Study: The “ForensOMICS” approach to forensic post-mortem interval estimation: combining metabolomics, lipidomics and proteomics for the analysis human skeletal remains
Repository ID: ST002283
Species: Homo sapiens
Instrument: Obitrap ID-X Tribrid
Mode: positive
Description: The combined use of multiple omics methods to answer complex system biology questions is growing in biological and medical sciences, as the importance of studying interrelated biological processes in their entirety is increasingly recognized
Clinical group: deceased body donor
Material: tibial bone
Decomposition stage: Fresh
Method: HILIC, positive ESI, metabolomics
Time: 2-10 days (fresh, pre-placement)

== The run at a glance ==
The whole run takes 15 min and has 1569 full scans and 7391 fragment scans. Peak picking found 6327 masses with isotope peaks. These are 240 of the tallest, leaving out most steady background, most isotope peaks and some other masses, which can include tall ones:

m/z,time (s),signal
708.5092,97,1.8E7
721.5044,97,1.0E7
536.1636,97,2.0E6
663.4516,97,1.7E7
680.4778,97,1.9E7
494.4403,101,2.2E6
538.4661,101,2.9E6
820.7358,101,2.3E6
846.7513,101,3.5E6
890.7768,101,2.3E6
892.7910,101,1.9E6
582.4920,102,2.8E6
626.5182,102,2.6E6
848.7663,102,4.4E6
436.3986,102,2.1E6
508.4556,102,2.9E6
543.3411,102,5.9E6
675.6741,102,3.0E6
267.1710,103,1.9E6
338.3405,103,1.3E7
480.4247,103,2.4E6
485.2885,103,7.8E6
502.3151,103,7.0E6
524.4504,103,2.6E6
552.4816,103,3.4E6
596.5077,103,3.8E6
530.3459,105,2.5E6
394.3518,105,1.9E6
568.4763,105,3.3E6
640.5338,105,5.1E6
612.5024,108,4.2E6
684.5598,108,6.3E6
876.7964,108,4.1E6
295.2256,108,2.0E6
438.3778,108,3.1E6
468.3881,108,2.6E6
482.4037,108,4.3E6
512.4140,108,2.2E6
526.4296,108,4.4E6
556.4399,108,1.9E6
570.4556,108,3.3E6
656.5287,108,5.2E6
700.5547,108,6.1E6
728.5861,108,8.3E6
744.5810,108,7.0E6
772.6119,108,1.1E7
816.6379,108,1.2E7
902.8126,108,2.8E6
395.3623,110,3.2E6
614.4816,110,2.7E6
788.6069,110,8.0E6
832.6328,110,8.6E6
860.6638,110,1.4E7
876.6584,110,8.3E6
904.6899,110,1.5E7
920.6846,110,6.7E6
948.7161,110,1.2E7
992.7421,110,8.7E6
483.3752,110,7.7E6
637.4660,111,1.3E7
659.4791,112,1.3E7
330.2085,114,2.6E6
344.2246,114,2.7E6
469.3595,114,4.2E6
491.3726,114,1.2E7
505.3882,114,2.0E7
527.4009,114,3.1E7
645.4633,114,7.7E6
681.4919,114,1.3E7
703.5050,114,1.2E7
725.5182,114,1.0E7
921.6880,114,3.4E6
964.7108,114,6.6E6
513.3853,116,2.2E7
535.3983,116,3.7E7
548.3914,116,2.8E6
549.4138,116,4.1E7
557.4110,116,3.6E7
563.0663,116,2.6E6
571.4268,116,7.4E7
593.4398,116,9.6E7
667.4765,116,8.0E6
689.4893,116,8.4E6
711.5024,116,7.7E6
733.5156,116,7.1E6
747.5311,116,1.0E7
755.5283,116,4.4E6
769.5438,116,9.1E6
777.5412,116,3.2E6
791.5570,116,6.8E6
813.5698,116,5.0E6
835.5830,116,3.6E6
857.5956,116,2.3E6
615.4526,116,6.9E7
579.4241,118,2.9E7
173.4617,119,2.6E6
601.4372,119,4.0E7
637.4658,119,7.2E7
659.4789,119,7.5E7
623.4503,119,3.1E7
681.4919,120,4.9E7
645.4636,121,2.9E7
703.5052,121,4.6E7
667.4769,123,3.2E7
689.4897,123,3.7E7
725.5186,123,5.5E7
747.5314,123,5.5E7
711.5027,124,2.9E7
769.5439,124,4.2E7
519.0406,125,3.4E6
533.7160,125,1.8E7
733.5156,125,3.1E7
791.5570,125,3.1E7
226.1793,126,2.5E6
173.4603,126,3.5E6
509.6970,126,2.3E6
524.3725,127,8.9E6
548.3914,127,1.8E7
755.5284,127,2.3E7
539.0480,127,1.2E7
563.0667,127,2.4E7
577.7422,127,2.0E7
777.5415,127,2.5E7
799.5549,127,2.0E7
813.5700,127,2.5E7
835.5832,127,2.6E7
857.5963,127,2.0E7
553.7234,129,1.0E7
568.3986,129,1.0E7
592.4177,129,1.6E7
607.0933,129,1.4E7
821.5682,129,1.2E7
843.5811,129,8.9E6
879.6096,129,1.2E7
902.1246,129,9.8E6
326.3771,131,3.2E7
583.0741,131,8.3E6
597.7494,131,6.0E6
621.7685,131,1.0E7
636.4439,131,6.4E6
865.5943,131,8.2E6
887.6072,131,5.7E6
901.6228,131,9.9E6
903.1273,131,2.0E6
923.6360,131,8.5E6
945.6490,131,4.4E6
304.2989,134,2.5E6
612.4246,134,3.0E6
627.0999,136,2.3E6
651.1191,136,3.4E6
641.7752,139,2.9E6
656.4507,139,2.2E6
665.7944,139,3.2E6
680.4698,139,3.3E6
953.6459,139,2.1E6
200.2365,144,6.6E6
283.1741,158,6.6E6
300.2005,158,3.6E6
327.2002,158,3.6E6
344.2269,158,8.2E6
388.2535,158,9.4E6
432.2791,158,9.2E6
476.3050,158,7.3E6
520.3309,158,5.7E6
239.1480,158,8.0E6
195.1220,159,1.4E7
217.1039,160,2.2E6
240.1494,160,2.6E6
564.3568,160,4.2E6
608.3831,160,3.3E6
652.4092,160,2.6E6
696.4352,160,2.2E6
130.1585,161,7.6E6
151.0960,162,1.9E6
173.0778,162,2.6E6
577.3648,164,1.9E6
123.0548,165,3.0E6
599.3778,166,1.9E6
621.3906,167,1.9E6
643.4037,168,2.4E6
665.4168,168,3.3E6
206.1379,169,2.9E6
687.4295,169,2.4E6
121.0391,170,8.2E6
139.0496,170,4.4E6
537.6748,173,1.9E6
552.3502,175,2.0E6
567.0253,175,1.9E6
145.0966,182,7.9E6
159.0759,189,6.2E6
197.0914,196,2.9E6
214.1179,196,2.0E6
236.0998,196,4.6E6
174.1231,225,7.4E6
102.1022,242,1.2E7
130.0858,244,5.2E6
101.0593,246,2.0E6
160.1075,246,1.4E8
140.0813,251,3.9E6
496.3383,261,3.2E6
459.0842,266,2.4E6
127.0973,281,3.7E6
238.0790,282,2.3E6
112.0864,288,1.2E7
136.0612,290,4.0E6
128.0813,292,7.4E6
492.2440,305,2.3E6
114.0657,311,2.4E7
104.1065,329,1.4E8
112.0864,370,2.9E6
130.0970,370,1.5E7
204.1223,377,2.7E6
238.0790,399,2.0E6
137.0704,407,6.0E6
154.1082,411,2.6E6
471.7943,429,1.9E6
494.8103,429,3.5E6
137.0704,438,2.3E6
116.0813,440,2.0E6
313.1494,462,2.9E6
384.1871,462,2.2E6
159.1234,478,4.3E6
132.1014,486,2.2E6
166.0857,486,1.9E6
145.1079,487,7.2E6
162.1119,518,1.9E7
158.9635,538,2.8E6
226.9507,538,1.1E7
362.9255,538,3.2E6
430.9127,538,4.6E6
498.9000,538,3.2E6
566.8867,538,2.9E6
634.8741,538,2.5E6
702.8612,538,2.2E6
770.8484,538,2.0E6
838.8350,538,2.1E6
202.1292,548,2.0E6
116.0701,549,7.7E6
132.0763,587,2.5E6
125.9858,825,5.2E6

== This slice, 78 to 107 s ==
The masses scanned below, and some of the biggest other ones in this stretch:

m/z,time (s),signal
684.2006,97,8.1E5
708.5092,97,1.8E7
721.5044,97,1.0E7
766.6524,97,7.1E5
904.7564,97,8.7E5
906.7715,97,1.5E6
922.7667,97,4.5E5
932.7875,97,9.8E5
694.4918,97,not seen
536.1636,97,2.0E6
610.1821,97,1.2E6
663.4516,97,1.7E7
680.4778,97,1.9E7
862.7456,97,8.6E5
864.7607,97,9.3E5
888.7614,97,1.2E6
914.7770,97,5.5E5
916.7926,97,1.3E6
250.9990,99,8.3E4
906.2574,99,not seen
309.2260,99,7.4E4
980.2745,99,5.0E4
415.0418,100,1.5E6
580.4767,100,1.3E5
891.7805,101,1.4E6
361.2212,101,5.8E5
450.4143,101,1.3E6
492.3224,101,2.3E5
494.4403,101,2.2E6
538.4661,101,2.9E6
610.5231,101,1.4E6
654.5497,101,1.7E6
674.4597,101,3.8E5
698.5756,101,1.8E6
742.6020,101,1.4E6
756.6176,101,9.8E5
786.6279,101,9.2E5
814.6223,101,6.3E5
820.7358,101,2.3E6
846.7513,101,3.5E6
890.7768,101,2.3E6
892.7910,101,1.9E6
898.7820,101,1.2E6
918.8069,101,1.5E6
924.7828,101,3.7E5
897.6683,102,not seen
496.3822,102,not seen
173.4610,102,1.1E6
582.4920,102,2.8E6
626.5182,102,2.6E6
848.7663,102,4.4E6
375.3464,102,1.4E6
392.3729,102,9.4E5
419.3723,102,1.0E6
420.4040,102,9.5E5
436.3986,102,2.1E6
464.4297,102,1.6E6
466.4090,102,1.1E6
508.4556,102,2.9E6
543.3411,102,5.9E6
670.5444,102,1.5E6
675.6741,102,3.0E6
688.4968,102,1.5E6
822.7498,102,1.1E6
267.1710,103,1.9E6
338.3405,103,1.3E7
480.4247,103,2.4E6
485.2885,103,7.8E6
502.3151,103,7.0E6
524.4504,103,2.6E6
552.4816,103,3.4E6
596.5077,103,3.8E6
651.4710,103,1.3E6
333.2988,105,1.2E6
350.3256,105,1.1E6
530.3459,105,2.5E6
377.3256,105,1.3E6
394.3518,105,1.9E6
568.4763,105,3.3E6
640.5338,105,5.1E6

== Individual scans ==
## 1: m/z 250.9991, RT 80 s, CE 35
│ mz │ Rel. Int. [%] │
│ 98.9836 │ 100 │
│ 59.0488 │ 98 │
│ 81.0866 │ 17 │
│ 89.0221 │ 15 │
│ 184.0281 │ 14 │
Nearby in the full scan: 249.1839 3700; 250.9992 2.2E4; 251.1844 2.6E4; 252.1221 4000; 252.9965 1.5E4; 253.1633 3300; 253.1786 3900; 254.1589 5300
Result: [M+H]+ of C6H13Cl2O4P, probably Bis-(1-chloro-2-propyl) phosphate, CC(CCl)OP(=O)(O)OC(C)CCl. Estimated probability 0.70. The spectrum may be mixed.
Peak formulas, by exact mass: m/z 59.0488 C3H7O+ loss of C3H7Cl2O3P
Ranked candidates for C6H13Cl2O4P [M+H]+: Bis-(1-chloro-2-propyl) phosphate, CC(CCl)OP(=O)(O)OC(C)CCl 70% | something else 30%

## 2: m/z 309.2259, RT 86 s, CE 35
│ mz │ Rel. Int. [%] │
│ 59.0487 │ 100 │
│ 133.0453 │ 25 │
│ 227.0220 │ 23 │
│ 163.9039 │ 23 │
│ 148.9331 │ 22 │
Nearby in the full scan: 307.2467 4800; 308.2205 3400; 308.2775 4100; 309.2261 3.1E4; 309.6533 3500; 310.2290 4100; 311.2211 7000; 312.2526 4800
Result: Tentatively PPG (5), CC(O)COC(C)COC(C)COC(C)COC(C)CO (C15H32O6, [M+H]+). Estimated probability 0.51.
Peak formulas, by exact mass: m/z 59.0487 C3H7O+
Ranked candidates for C15H32O6 [M+H]+: PPG (5), CC(O)COC(C)COC(C)COC(C)COC(C)CO 51% | something else 49%

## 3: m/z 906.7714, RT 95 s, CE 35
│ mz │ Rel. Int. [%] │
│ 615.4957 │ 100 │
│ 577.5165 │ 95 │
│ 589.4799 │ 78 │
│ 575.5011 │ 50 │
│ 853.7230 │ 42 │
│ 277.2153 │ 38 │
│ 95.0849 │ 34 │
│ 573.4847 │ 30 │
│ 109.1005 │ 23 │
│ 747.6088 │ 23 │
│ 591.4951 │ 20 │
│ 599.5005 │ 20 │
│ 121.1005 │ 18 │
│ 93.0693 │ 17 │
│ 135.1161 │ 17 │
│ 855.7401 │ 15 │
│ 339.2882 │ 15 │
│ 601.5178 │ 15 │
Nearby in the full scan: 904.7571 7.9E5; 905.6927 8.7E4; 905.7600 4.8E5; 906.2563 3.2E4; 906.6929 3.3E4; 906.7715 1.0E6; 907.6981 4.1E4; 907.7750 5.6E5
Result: C55H100O8, [M+NH4]+: TG 52:3;O2 or an isomer (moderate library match). Sum composition; the individual chains are not resolved. Belongs to triacylglycerol.
Peak formulas, by exact mass: m/z 135.1161 C10H15+ | m/z 277.2153 C18H29O2+ | m/z 339.2882 C21H39O3+ | m/z 575.5011 C37H67O4+ | m/z 577.5165 C37H69O4+ | m/z 589.4799 C37H65O5+ | m/z 747.6088 C46H83O7+ loss of C9H21NO

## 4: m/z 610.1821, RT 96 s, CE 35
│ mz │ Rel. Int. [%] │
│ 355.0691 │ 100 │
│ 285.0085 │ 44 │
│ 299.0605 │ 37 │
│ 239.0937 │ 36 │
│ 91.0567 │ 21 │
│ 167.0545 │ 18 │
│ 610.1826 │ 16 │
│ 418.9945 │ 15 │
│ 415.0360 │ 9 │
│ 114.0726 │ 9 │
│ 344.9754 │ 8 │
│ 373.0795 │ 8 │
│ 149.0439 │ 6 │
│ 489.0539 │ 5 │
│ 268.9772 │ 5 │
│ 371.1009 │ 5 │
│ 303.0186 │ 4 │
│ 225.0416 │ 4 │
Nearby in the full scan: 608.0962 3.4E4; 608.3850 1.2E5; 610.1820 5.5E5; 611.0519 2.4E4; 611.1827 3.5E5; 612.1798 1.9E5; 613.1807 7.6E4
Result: Reads as siloxane background ion. Estimated probability 0.95.

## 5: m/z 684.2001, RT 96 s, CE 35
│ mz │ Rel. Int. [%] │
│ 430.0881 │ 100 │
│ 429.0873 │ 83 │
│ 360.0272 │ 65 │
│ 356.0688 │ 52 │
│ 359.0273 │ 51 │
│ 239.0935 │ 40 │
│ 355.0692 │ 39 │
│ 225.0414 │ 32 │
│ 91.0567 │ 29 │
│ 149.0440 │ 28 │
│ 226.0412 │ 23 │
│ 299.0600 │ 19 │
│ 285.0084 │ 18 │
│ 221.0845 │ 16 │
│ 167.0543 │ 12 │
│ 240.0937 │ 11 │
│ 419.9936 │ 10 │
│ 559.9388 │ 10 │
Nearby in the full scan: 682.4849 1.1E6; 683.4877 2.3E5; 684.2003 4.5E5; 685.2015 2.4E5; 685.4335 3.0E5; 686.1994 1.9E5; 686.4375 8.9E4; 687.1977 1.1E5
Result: Reads as siloxane background ion. Estimated probability 0.95.

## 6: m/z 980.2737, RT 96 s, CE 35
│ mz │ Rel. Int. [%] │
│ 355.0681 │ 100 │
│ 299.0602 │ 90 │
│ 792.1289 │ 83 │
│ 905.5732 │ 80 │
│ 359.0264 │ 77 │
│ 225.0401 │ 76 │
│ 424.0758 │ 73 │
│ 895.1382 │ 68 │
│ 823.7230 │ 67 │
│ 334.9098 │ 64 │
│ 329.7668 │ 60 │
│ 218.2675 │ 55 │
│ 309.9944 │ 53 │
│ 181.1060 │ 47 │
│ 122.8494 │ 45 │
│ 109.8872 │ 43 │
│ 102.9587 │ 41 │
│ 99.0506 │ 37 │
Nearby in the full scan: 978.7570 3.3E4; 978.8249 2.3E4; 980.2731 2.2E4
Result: Reads as siloxane background ion. This scan alone may not settle the call. Estimated probability 0.93.

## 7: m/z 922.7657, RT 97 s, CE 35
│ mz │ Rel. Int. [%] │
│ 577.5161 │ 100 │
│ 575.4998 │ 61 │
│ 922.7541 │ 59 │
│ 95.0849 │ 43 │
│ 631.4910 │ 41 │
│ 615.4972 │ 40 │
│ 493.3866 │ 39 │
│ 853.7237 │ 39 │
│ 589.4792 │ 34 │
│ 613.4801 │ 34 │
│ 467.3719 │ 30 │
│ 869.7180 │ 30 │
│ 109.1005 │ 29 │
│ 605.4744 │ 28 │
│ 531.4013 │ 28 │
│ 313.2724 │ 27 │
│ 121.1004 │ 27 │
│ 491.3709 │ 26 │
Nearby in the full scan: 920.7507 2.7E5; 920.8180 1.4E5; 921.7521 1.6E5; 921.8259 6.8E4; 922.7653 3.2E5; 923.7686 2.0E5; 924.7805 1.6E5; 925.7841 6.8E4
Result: Best ion formula, uncertain: C55H104NO9+.
Peak formulas, by exact mass: m/z 95.0849 C7H11+ | m/z 109.1005 C8H13+ | m/z 121.1004 C9H13+ | m/z 313.2724 C19H37O3+ | m/z 467.3719 C28H51O5+ | m/z 491.3709 C30H51O5+ | m/z 493.3866 C30H53O5+ | m/z 575.4998 C37H67O4+ | m/z 577.5161 C37H69O4+ | m/z 589.4792 C37H65O5+ | m/z 605.4744 C37H65O6+ | m/z 869.7180 C55H97O7+ loss of 2 H2O + NH3

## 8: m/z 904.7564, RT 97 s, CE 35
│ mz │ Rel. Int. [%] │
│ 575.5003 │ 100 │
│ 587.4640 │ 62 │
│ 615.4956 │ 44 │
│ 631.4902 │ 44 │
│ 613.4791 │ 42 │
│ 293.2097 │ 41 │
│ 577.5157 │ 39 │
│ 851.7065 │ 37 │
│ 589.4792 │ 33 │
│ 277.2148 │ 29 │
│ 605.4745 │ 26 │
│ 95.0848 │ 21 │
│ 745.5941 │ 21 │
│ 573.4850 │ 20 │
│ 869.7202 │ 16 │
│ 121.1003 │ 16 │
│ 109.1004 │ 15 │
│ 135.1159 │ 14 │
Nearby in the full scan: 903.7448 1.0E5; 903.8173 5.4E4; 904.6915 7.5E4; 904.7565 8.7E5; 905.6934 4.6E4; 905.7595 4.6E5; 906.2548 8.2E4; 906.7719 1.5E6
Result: Best ion formula, uncertain: C55H102NO8+.
Peak formulas, by exact mass: m/z 95.0848 C7H11+ | m/z 109.1004 C8H13+ | m/z 121.1003 C9H13+ | m/z 135.1159 C10H15+ | m/z 277.2148 C18H29O2+ | m/z 293.2097 C18H29O3+ | m/z 573.4850 C37H65O4+ | m/z 575.5003 C37H67O4+ | m/z 577.5157 C37H69O4+ | m/z 587.4640 C37H63O5+ | m/z 589.4792 C37H65O5+ | m/z 605.4745 C37H65O6+ | m/z 615.4956 C39H67O5+ | m/z 631.4902 C39H67O6+ | m/z 745.5941 C46H81O7+ loss of C9H21NO | m/z 851.7065 C55H95O6+ loss of 2 H2O + NH3 | m/z 869.7202 C55H97O7+ loss of H2O + NH3

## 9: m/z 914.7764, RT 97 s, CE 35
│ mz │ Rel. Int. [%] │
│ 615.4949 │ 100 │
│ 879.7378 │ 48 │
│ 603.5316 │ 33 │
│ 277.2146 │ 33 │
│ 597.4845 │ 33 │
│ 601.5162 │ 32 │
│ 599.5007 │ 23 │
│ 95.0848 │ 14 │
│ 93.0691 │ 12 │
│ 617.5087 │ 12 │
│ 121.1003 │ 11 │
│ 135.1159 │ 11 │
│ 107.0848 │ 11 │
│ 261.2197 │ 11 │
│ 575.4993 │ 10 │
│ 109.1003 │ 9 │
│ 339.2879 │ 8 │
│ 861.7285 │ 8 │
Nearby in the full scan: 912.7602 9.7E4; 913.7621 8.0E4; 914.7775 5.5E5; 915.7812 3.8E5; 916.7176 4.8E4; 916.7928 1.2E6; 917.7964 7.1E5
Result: Best ion formula, uncertain: C57H104NO7+.
Peak formulas, by exact mass: m/z 93.0691 C7H9+ | m/z 95.0848 C7H11+ | m/z 107.0848 C8H11+ | m/z 109.1003 C8H13+ | m/z 121.1003 C9H13+ | m/z 135.1159 C10H15+ | m/z 261.2197 C18H29O+ | m/z 277.2146 C18H29O2+ | m/z 339.2879 C21H39O3+ | m/z 575.4993 C37H67O4+ | m/z 597.4845 C39H65O4+ | m/z 599.5007 C39H67O4+ | m/z 601.5162 C39H69O4+ | m/z 603.5316 C39H71O4+ | m/z 615.4949 C39H67O5+ | m/z 617.5087 C39H69O5+ | m/z 861.7285 C57H97O5+ loss of 2 H2O + NH3 | m/z 879.7378 C57H99O6+ loss of H2O + NH3

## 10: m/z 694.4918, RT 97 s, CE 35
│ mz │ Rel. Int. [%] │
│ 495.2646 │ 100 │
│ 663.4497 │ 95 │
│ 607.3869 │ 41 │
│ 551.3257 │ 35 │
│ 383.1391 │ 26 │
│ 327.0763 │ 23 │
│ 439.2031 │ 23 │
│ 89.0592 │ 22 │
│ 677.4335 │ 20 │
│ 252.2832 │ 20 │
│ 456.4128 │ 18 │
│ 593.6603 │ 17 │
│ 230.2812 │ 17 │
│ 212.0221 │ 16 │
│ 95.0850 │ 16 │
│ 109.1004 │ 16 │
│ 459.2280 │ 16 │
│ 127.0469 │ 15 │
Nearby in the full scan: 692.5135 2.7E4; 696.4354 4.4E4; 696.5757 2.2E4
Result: Precursor loses CH5N to 663.4497.

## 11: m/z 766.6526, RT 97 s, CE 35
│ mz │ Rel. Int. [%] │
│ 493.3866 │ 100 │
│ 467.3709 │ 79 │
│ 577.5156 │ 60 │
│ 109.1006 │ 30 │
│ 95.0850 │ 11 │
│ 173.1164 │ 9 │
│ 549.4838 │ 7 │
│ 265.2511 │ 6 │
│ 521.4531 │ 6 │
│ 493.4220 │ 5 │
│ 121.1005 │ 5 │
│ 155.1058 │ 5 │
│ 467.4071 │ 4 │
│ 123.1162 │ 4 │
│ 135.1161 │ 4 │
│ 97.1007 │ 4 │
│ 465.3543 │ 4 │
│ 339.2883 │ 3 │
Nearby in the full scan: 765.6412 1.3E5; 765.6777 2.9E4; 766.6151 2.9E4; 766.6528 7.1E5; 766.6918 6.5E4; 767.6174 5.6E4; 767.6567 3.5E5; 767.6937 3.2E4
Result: Best ion formula, uncertain: C46H88NO7+.
Peak formulas, by exact mass: m/z 95.0850 C7H11+ | m/z 97.1007 C7H13+ | m/z 109.1006 C8H13+ | m/z 121.1005 C9H13+ | m/z 123.1162 C9H15+ | m/z 135.1161 C10H15+ | m/z 155.1058 C9H15O2+ | m/z 173.1164 C9H17O3+ | m/z 265.2511 C18H33O+ | m/z 467.3709 C28H51O5+ | m/z 467.4071 C29H55O4+ | m/z 493.3866 C30H53O5+ | m/z 493.4220 C31H57O4+ | m/z 521.4531 C33H61O4+ | m/z 549.4838 C35H65O4+ | m/z 577.5156 C37H69O4+ loss of C9H19NO3

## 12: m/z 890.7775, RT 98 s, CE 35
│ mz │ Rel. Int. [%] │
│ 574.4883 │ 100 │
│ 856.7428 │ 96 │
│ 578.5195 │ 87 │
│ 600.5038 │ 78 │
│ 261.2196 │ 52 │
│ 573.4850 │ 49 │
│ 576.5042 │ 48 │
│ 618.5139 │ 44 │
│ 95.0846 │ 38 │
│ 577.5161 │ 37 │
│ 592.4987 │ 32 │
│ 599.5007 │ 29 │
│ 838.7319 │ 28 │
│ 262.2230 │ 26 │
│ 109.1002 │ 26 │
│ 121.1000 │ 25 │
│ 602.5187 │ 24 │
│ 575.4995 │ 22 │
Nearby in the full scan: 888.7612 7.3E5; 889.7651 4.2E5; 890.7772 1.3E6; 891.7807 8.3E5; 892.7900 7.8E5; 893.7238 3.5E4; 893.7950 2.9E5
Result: Ion formula C55H104NO7+; adduct and structure open.

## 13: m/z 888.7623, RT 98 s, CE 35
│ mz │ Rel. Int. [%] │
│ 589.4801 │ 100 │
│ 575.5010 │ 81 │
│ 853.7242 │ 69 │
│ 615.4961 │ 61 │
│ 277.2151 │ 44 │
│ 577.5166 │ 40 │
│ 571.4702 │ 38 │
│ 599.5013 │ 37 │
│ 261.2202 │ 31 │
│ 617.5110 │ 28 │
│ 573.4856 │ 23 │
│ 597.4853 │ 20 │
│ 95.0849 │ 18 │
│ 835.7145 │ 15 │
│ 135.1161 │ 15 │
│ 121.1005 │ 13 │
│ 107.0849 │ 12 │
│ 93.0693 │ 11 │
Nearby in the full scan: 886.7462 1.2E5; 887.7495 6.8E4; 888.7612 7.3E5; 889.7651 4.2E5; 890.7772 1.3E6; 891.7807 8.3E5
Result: C55H102NO7+; most likely C55H98O7 as [M+NH4]+. No structure assigned. Estimated probability 0.98. Class: Glycerolipids.
Peak formulas, by exact mass: m/z 93.0693 C7H9+ | m/z 95.0849 C7H11+ | m/z 107.0849 C8H11+ | m/z 121.1005 C9H13+ | m/z 135.1161 C10H15+ | m/z 261.2202 C18H29O+ | m/z 277.2151 C18H29O2+ | m/z 571.4702 C37H63O4+ | m/z 573.4856 C37H65O4+ | m/z 575.5010 C37H67O4+ | m/z 577.5166 C37H69O4+ | m/z 589.4801 C37H65O5+ | m/z 599.5013 C39H67O4+ | m/z 615.4961 C39H67O5+ | m/z 617.5110 C39H69O5+ | m/z 835.7145 C55H95O5+ loss of 2 H2O + NH3 | m/z 853.7242 C55H97O6+ loss of H2O + NH3

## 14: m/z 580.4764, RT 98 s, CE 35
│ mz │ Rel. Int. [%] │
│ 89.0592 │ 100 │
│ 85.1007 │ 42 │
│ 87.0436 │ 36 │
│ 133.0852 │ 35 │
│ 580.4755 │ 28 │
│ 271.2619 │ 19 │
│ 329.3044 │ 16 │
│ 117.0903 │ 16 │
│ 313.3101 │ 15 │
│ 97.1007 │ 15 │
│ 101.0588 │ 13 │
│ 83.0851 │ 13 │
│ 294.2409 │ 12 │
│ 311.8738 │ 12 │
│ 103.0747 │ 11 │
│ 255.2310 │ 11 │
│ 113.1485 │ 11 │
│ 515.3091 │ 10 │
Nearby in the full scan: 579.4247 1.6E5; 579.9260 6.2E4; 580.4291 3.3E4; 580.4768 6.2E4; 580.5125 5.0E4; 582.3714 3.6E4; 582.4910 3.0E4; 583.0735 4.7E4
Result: Best ion formula, uncertain: C31H66NO8+. Estimated probability 0.87. The spectrum may be mixed.
Peak formulas, by exact mass: m/z 83.0851 C6H11+ | m/z 85.1007 C6H13+ | m/z 87.0436 C4H7O2+ | m/z 97.1007 C7H13+ | m/z 101.0588 C5H9O2+ | m/z 103.0747 C5H11O2+ | m/z 117.0903 C6H13O2+ | m/z 255.2310 C16H31O2+ | m/z 271.2619 C17H35O2+ | m/z 294.2409 C18H32NO2+ | m/z 580.4755 C31H66NO8+ precursor
Ranked candidates for C31H62O8 [M+NH4]+: CCCCCCCCCCCCCCCCOCCOCCOCCOCCOCCOCCOCC1CO1 (in silico) 8% | CCCCCCCCCCCCCCCCOCCOCCOCC1COCCOCCOCCOCCO1 (in silico) 7% | something else 85%

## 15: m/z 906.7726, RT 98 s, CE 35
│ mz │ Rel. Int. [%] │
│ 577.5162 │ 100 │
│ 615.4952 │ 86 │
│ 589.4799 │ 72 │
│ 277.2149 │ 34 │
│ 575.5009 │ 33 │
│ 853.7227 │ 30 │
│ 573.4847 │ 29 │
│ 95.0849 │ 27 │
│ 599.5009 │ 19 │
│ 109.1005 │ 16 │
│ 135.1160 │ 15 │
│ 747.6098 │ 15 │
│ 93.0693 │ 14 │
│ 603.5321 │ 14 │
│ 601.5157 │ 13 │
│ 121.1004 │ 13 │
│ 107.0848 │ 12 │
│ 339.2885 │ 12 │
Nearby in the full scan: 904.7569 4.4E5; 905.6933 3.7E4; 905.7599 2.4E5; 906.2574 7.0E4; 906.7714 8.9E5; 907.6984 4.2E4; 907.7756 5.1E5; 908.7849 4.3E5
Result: Best ion formula, uncertain: C55H104NO8+.
Peak formulas, by exact mass: m/z 93.0693 C7H9+ | m/z 95.0849 C7H11+ | m/z 107.0848 C8H11+ | m/z 109.1005 C8H13+ | m/z 121.1004 C9H13+ | m/z 135.1160 C10H15+ | m/z 277.2149 C18H29O2+ | m/z 339.2885 C21H39O3+ | m/z 573.4847 C37H65O4+ | m/z 575.5009 C37H67O4+ | m/z 577.5162 C37H69O4+ | m/z 589.4799 C37H65O5+ | m/z 601.5157 C39H69O4+ | m/z 603.5321 C39H71O4+ | m/z 747.6098 C46H83O7+ loss of C9H21NO | m/z 853.7227 C55H97O6+ loss of 2 H2O + NH3

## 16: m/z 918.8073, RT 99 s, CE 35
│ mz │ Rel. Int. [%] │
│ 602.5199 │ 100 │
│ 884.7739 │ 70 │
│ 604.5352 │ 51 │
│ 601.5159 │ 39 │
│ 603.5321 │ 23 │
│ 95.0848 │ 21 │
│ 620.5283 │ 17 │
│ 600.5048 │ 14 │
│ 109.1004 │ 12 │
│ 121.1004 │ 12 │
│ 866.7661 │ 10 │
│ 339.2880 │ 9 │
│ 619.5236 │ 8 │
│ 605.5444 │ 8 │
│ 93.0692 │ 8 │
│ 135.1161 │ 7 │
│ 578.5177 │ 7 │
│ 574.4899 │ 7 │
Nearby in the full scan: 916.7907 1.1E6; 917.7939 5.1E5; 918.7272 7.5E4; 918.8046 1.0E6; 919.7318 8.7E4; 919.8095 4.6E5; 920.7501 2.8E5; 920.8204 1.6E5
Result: Ion formula C57H108NO7+; adduct and structure open.

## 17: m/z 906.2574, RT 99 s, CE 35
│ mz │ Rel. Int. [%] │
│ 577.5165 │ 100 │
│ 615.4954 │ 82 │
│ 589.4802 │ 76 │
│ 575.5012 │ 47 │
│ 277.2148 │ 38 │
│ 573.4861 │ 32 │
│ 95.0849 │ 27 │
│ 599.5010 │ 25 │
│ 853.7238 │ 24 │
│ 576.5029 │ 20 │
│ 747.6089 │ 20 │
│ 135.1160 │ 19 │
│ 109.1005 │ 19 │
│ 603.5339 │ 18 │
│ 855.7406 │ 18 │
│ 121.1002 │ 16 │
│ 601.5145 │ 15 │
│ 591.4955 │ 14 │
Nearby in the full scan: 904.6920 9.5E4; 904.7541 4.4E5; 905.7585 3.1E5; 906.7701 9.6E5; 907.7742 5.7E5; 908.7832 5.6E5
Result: Reads as siloxane background ion. This scan alone may not settle the call. Estimated probability 0.93.

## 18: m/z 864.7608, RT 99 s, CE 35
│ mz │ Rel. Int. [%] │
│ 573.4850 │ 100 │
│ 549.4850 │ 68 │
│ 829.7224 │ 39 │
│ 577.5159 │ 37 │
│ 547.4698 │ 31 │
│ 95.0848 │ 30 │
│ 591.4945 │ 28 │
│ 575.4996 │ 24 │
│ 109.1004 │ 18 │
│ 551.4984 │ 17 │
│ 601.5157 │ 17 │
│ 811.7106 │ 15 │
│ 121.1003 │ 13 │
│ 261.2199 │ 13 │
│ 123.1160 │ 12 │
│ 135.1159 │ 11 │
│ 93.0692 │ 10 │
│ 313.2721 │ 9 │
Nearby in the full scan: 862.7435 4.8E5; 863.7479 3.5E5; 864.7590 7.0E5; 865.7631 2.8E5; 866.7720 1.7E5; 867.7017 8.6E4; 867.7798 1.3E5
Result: Ion formula C53H102NO7+; adduct and structure open. Estimated probability 0.96. Class: Glycerolipids.
Peak formulas, by exact mass: m/z 93.0692 C7H9+ | m/z 95.0848 C7H11+ | m/z 109.1004 C8H13+ | m/z 121.1003 C9H13+ | m/z 123.1160 C9H15+ | m/z 135.1159 C10H15+ | m/z 261.2199 C18H29O+ | m/z 313.2721 C19H37O3+ | m/z 547.4698 C35H63O4+ | m/z 549.4850 C35H65O4+ | m/z 575.4996 C37H67O4+ | m/z 577.5159 C37H69O4+ | m/z 591.4945 C37H67O5+ | m/z 811.7106 C53H95O5+ loss of 2 H2O + NH3 | m/z 829.7224 C53H97O6+ loss of H2O + NH3

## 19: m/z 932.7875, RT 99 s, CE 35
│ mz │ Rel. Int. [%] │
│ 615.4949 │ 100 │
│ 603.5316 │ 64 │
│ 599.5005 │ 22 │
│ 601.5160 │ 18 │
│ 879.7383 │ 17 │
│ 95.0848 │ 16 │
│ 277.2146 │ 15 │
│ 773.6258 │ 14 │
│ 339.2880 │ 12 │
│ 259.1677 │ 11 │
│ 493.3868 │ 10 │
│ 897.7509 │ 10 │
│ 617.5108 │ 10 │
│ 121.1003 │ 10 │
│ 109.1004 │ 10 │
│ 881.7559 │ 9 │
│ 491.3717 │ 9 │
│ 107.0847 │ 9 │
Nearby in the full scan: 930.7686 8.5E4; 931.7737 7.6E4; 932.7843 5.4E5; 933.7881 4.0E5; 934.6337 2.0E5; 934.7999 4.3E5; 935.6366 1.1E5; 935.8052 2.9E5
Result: C57H106NO8+; most likely C57H102O8 as [M+NH4]+. No structure assigned. Estimated probability 0.94. Class: Glycerolipids.
Peak formulas, by exact mass: m/z 95.0848 C7H11+ | m/z 107.0847 C8H11+ | m/z 109.1004 C8H13+ | m/z 121.1003 C9H13+ | m/z 259.1677 C17H23O2+ | m/z 277.2146 C18H29O2+ | m/z 339.2880 C21H39O3+ | m/z 491.3717 C30H51O5+ | m/z 493.3868 C30H53O5+ | m/z 599.5005 C39H67O4+ | m/z 601.5160 C39H69O4+ | m/z 603.5316 C39H71O4+ | m/z 615.4949 C39H67O5+ | m/z 617.5108 C39H69O5+ | m/z 773.6258 C48H85O7+ loss of C9H21NO | m/z 879.7383 C57H99O6+ loss of 2 H2O + NH3 | m/z 897.7509 C57H101O7+ loss of H2O + NH3

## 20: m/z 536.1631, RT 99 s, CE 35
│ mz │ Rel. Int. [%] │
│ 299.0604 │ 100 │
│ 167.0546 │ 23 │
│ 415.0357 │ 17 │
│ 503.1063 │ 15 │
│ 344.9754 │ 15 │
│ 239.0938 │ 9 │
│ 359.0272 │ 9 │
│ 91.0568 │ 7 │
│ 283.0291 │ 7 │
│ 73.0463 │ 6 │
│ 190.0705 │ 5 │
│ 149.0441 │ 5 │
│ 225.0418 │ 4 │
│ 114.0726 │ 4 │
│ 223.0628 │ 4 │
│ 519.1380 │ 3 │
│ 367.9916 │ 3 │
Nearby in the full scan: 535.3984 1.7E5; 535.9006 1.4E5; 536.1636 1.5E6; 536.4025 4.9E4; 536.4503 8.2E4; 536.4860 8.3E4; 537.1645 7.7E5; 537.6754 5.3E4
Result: Reads as siloxane background ion. Estimated probability 0.95.

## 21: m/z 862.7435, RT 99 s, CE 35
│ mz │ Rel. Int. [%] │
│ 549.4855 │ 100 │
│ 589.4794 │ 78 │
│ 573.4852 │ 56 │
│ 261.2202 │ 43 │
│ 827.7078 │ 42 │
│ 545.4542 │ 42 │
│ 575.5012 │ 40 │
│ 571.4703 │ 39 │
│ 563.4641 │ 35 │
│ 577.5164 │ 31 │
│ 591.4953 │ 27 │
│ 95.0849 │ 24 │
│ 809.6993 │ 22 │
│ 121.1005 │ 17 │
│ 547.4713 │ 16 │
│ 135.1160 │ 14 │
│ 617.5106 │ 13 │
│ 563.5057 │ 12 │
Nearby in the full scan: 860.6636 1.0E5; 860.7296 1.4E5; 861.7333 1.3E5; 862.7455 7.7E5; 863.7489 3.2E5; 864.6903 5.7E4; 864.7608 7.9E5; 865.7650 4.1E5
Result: Ion formula C53H100NO7+; adduct and structure open. Estimated probability 0.97. Class: Glycerolipids.
Peak formulas, by exact mass: m/z 95.0849 C7H11+ | m/z 121.1005 C9H13+ | m/z 135.1160 C10H15+ | m/z 261.2202 C18H29O+ | m/z 545.4542 C35H61O4+ | m/z 549.4855 C35H65O4+ | m/z 563.4641 C35H63O5+ | m/z 573.4852 C37H65O4+ | m/z 575.5012 C37H67O4+ | m/z 577.5164 C37H69O4+ | m/z 589.4794 C37H65O5+ | m/z 591.4953 C37H67O5+ | m/z 617.5106 C39H69O5+ | m/z 809.6993 C53H93O5+ loss of 2 H2O + NH3 | m/z 827.7078 C53H95O6+ loss of H2O + NH3

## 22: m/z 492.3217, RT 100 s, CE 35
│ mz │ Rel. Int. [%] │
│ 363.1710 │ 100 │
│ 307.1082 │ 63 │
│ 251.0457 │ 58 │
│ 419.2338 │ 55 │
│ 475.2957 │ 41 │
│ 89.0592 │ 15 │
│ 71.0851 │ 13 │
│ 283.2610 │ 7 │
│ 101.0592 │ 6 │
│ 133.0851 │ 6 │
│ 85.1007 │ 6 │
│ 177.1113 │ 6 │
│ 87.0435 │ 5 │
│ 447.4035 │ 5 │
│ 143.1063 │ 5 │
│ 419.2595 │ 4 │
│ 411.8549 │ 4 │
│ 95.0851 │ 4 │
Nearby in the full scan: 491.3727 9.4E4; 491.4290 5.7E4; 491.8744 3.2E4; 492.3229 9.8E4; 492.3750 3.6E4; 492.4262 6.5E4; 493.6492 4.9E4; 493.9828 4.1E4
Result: Tentatively bis(2,4-ditert-butylphenyl) hydrogen phosphate, CC(C)(C)c1ccc(OP(=O)(O)Oc2ccc(C(C)(C)C)cc2C(C)(C)C)c(C(C)(C)C)c1 (C28H43O4P, [M+NH4]+). Estimated probability 0.61. Class: Organic phosphoric acids and derivatives. The spectrum may be mixed.
Peak formulas, by exact mass: m/z 71.0851 C5H11+ | m/z 85.1007 C6H13+ | m/z 251.0457 C12H12O4P+ | m/z 307.1082 C16H20O4P+ loss of C12H27N | m/z 363.1710 C20H28O4P+ loss of C8H19N | m/z 475.2957 C28H44O4P+ loss of NH3
Ranked candidates for C28H43O4P [M+NH4]+: bis(2,4-ditert-butylphenyl) hydrogen phosphate, CC(C)(C)c1ccc(OP(=O)(O)Oc2ccc(C(C)(C)C)cc2C(C)(C)C)c(C(C)(C)C)c1 61% | bis(2,6-ditert-butylphenyl) hydrogen phosphate, CC(C)(C)c1cccc(C(C)(C)C)c1OP(=O)(O)Oc1c(C(C)(C)C)cccc1C(C)(C)C 4% | bis(3,5-ditert-butylphenyl) hydrogen phosphate, CC(C)(C)c1cc(OP(=O)(O)Oc2cc(C(C)(C)C)cc(C(C)(C)C)c2)cc(C(C)(C)C)c1 3% | something else 32%

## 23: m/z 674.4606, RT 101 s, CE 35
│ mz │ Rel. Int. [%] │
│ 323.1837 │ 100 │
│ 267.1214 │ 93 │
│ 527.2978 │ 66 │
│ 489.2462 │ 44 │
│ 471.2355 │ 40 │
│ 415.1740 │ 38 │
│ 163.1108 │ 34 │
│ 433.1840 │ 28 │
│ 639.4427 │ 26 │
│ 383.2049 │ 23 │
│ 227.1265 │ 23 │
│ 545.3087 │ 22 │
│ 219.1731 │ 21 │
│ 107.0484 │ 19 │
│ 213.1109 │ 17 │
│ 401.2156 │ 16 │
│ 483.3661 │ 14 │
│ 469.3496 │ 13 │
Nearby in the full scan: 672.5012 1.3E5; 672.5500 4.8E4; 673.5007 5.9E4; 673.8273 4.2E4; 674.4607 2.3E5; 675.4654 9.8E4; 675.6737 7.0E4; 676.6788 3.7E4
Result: Tentatively CC(C)(C)c1cc(CCC(=O)OCC(CO)(CO)COC(=O)CCc2cc(C(C)(C)C)c(O)c(C(C)(C)C)c2)cc(C(C)(C)C)c1O (C39H60O8, [M+NH4]+). Estimated probability 0.56. Class: Benzene and substituted derivatives.
Peak formulas, by exact mass: m/z 107.0484 C7H7O+ | m/z 163.1108 C11H15O+ | m/z 213.1109 C11H17O4+ | m/z 219.1731 C15H23O+ | m/z 227.1265 C12H19O4+ | m/z 267.1214 C14H19O5+ | m/z 323.1837 C18H27O5+ | m/z 383.2049 C20H31O7+ | m/z 401.2156 C20H33O8+ | m/z 433.1840 C23H29O8+ | m/z 469.3496 C27H49O6+ | m/z 483.3661 C28H51O6+ loss of C11H13NO2 | m/z 489.2462 C27H37O8+ loss of C12H27N | m/z 545.3087 C31H45O8+ loss of C8H19N
Ranked candidates for C39H60O8 [M+NH4]+: CC(C)(C)c1cc(CCC(=O)OCC(CO)(CO)COC(=O)CCc2cc(C(C)(C)C)c(O)c(C(C)(C)C)c2)cc(C(C)(C)C)c1O 56% | something else 44%

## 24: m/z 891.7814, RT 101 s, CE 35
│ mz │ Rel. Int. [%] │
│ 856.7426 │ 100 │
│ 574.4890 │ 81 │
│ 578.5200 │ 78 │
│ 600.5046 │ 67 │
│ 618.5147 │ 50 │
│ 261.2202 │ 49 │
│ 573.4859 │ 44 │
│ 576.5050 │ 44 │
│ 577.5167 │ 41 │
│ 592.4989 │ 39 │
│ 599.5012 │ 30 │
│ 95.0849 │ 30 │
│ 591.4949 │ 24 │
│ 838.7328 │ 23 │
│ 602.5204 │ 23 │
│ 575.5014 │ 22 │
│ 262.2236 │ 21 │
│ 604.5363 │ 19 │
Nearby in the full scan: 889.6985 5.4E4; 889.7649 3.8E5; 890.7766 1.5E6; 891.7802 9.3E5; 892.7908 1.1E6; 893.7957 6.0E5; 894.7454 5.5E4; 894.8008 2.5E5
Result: Ion formula C55H104NO7+; adduct and structure open. The selected precursor is its M+1 isotope peak.

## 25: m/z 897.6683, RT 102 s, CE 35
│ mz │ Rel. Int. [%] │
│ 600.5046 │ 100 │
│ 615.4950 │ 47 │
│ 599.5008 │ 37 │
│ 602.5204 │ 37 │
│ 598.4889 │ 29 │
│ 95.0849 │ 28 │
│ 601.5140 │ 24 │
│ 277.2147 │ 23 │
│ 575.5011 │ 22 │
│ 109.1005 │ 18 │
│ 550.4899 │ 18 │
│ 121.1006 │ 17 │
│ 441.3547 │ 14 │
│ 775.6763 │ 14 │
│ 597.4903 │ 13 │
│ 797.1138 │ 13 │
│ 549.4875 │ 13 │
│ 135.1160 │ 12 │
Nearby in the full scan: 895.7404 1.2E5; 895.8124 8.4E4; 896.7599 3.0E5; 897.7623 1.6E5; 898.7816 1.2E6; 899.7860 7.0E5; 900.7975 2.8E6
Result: Not annotated.

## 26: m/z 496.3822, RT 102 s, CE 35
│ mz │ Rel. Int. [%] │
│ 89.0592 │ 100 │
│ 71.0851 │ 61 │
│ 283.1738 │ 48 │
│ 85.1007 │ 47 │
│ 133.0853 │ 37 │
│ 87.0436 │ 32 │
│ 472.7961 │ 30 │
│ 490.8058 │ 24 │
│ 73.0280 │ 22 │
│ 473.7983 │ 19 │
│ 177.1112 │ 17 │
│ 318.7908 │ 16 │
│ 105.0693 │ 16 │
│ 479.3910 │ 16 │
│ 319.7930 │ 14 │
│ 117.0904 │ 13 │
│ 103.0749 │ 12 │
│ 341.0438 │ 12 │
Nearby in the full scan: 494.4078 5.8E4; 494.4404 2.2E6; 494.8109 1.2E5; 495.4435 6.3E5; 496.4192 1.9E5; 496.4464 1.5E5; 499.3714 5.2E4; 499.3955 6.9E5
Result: C25H54NO8+; most likely C25H50O8 as [M+NH4]+. No structure assigned. Estimated probability 0.85.
Peak formulas, by exact mass: m/z 71.0851 C5H11+ | m/z 73.0280 C3H5O2+ | m/z 85.1007 C6H13+ | m/z 87.0436 C4H7O2+ | m/z 89.0592 C4H9O2+ | m/z 103.0749 C5H11O2+ | m/z 105.0693 C8H9+ | m/z 117.0904 C6H13O2+ | m/z 133.0853 C6H13O3+ | m/z 177.1112 C8H17O4+ | m/z 283.1738 C12H27O7+
Ranked candidates for C25H50O8 [M+NH4]+: CCCCCCCCCCCCC(=O)OCCOCCOCCOCCOCCOCCO (in silico) 16% | CCCCCCCCCCCCOCCOCCOCCOCCOCCOCCC(=O)O 7% | something else 77%

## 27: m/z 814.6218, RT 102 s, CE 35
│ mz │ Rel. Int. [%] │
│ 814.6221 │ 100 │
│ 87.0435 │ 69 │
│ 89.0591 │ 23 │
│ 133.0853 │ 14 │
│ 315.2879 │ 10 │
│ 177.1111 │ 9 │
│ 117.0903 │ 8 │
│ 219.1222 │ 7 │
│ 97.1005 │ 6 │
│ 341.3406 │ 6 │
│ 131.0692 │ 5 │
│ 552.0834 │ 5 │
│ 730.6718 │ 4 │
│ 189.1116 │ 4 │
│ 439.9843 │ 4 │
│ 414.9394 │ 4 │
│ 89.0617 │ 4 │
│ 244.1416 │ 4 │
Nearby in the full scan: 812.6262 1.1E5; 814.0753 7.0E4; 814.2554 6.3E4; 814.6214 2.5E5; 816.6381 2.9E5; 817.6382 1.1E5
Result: Best ion formula, uncertain: C42H88NO13+. Estimated probability 0.59.
Peak formulas, by exact mass: m/z 87.0435 C4H7O2+ | m/z 89.0591 C4H9O2+ | m/z 97.1005 C7H13+ | m/z 117.0903 C6H13O2+ | m/z 131.0692 C6H11O3+ | m/z 133.0853 C6H13O3+ | m/z 177.1111 C8H17O4+ | m/z 189.1116 C9H17O4+ | m/z 219.1222 C10H19O5+ | m/z 315.2879 C19H39O3+ | m/z 341.3406 C22H45O2+ | m/z 814.6221 C42H88NO13+ precursor

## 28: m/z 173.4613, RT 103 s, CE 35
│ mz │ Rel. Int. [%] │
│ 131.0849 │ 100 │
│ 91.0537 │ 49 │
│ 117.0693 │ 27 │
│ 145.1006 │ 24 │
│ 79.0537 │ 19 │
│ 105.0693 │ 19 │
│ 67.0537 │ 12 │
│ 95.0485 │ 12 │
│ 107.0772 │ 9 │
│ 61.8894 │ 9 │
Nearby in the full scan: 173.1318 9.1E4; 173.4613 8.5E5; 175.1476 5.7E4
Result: Unassigned.

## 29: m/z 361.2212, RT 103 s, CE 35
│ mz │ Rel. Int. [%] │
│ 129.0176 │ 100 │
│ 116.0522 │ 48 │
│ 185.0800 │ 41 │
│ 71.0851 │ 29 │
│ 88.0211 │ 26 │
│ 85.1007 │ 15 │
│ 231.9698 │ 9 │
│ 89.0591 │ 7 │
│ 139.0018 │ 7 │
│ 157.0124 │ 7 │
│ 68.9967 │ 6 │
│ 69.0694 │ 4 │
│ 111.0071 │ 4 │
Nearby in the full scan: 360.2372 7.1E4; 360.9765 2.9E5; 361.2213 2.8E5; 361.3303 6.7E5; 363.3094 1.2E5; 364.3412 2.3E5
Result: [M+H]+ of C18H32O7; a weak lead is Tributyl citrate, CCCCOC(=O)CC(O)(CC(=O)OCCCC)C(=O)OCCCC or something close to it. Estimated probability 0.65. Class: Carboxylic acids and derivatives. The spectrum may be mixed.
Peak formulas, by exact mass: m/z 68.9967 C3HO2+ | m/z 71.0851 C5H11+ | m/z 85.1007 C6H13+ | m/z 89.0591 C4H9O2+ | m/z 129.0176 C5H5O4+ | m/z 157.0124 C6H5O5+ | m/z 185.0800 C9H13O4+ loss of C9H20O3
Ranked candidates for C18H32O7 [M+H]+: Tributyl citrate, CCCCOC(=O)CC(O)(CC(=O)OCCCC)C(=O)OCCCC 45% | tris(2-methylpropyl) 2-hydroxypropane-1,2,3-tricarboxylate, CC(C)COC(=O)CC(O)(CC(=O)OCC(C)C)C(=O)OCC(C)C 10% | CCCCCCCCOC(=O)CC(O)(CC(=O)OCCCC)C(=O)O 8% | 2-(2-dodecoxy-2-oxoethyl)-2-hydroxybutanedioic acid, CCCCCCCCCCCCOC(=O)CC(O)(CC(=O)O)C(=O)O 7% | something else 30%

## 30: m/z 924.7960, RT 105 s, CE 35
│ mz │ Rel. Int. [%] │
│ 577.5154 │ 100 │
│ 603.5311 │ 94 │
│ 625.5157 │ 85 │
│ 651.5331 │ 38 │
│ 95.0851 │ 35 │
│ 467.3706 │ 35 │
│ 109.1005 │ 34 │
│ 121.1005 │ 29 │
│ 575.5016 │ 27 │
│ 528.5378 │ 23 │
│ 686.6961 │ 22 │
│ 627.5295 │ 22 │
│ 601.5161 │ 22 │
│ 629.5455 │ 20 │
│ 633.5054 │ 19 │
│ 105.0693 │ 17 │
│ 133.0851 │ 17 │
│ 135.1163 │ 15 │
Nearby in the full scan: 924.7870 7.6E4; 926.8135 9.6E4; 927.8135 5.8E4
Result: C59H106NO6+; most likely C59H102O6 as [M+NH4]+. No structure assigned. Estimated probability 1.00. Class: Glycerolipids.
Peak formulas, by exact mass: m/z 95.0851 C7H11+ | m/z 105.0693 C8H9+ | m/z 109.1005 C8H13+ | m/z 121.1005 C9H13+ | m/z 135.1163 C10H15+ | m/z 467.3706 C28H51O5+ | m/z 575.5016 C37H67O4+ | m/z 577.5154 C37H69O4+ | m/z 601.5161 C39H69O4+ | m/z 603.5311 C39H71O4+ | m/z 625.5157 C41H69O4+ | m/z 627.5295 C41H71O4+ | m/z 629.5455 C41H73O4+ | m/z 633.5054 C39H69O6+ | m/z 651.5331 C43H71O4+

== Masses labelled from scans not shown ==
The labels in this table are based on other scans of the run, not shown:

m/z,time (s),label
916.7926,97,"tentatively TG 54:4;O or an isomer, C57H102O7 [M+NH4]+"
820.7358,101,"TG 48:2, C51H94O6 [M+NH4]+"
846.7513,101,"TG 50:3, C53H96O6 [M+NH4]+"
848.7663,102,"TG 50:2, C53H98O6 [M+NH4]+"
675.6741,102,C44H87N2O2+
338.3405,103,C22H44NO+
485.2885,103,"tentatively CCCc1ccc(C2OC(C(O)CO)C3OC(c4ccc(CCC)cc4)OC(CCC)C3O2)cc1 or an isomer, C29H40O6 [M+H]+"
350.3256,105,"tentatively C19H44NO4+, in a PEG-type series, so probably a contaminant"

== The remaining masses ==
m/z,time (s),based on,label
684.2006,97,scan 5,probably a siloxane background ion
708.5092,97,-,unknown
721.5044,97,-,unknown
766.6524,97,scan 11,tentatively C46H88NO7+
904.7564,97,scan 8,tentatively C55H102NO8+
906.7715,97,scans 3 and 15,"tentatively TG 52:3;O2 or an isomer, C55H100O8 [M+NH4]+"
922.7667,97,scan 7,tentatively C55H104NO9+
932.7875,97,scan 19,probably C57H102O8 [M+NH4]+
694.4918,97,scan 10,unknown
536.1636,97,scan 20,probably a siloxane background ion
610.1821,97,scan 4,probably a siloxane background ion
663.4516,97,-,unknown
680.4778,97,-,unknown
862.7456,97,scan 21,C53H100NO7+
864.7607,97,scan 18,C53H102NO7+
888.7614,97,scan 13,probably C55H98O7 [M+NH4]+
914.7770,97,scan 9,tentatively C57H104NO7+
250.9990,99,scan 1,"likely Bis-(1-chloro-2-propyl) phosphate, C6H13Cl2O4P [M+H]+ (the spectrum may be mixed), usually a lab contaminant"
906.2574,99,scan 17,"probably a siloxane background ion (not in the survey scan, so doubtful)"
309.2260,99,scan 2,"tentatively PPG (5), C15H32O6 [M+H]+, usually a lab contaminant"
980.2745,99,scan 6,probably a siloxane background ion
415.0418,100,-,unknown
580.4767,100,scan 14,tentatively C31H66NO8+ (the spectrum may be mixed)
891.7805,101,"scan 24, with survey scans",probably an isotope peak of 890.7768
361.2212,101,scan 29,"tentatively Tributyl citrate or an isomer, C18H32O7 [M+H]+ (the spectrum may be mixed), usually a lab contaminant"
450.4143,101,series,"probably an ethoxylated polymer, one of a series 44.026 Da apart in neutral mass"
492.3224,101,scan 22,"tentatively bis(2,4-ditert-butylphenyl) hydrogen phosphate, C28H43O4P [M+NH4]+ (the spectrum may be mixed), usually a lab contaminant"
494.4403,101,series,"probably an ethoxylated polymer, one of a series 44.026 Da apart in neutral mass"
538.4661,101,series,"probably an ethoxylated polymer, one of a series 44.026 Da apart in neutral mass"
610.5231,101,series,"probably an ethoxylated polymer, one of a series 44.026 Da apart in neutral mass"
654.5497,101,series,"probably an ethoxylated polymer, one of a series 44.026 Da apart in neutral mass"
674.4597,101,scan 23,"tentatively CC(C)(C)c1cc(CCC(=O)OCC(CO)(CO)COC(=O)CCc2cc(C(C)(C)C)c(O)c(C(C)(C)C)c2)cc(C(C)(C)C)c1O, C39H60O8 [M+NH4]+, usually a lab contaminant"
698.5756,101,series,"probably an ethoxylated polymer, one of a series 44.026 Da apart in neutral mass"
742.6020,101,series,"probably an ethoxylated polymer, one of a series 44.026 Da apart in neutral mass"
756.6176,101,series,"probably an ethoxylated polymer, one of a series 44.026 Da apart in neutral mass"
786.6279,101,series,"probably an ethoxylated polymer, one of a series 44.026 Da apart in neutral mass"
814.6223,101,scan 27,"tentatively C42H88NO13+, in a PEG-type series, so probably a contaminant"
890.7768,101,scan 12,probably C55H104NO7+
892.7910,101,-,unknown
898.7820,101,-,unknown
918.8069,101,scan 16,probably C57H108NO7+
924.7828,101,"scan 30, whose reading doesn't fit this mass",unknown
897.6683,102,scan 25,unknown
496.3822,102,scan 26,"probably C25H50O8 [M+NH4]+ (not in the survey scan, so doubtful)"
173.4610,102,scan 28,unknown
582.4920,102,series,"probably an ethoxylated polymer, one of a series 44.026 Da apart in neutral mass"
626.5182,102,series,"probably an ethoxylated polymer, one of a series 44.026 Da apart in neutral mass"
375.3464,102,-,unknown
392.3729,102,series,"probably an ethoxylated polymer, one of a series 44.026 Da apart in neutral mass"
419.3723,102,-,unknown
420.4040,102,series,"probably an ethoxylated polymer, one of a series 44.026 Da apart in neutral mass"
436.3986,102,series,"probably an ethoxylated polymer, one of a series 44.026 Da apart in neutral mass"
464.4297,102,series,"probably an ethoxylated polymer, one of a series 44.026 Da apart in neutral mass"
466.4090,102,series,"probably an ethoxylated polymer, one of a series 44.026 Da apart in neutral mass"
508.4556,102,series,"probably an ethoxylated polymer, one of a series 44.026 Da apart in neutral mass"
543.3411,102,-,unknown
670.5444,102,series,"probably an ethoxylated polymer, one of a series 44.026 Da apart in neutral mass"
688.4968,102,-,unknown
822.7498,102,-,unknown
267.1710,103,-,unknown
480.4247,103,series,"probably an ethoxylated polymer, one of a series 44.026 Da apart in neutral mass"
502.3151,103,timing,probably [M+NH4]+ of the molecule that gives 485.2885 (C29H40O6)
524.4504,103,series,"probably an ethoxylated polymer, one of a series 44.026 Da apart in neutral mass"
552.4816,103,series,"probably an ethoxylated polymer, one of a series 44.026 Da apart in neutral mass"
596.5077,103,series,"probably an ethoxylated polymer, one of a series 44.026 Da apart in neutral mass"
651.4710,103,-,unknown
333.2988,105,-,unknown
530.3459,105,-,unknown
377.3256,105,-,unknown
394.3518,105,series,"probably an ethoxylated polymer, one of a series 44.026 Da apart in neutral mass"
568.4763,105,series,"probably an ethoxylated polymer, one of a series 44.026 Da apart in neutral mass"
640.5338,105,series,"probably an ethoxylated polymer, one of a series 44.026 Da apart in neutral mass"

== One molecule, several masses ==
- At 103 s, 2 masses probably come from one molecule, tentatively CCCc1ccc(C2OC(C(O)CO)C3OC(c4ccc(CCC)cc4)OC(CCC)C3O2)cc1 or an isomer (C29H40O6): 485.2885 [M+H]+ and 502.3151 [M+NH4]+.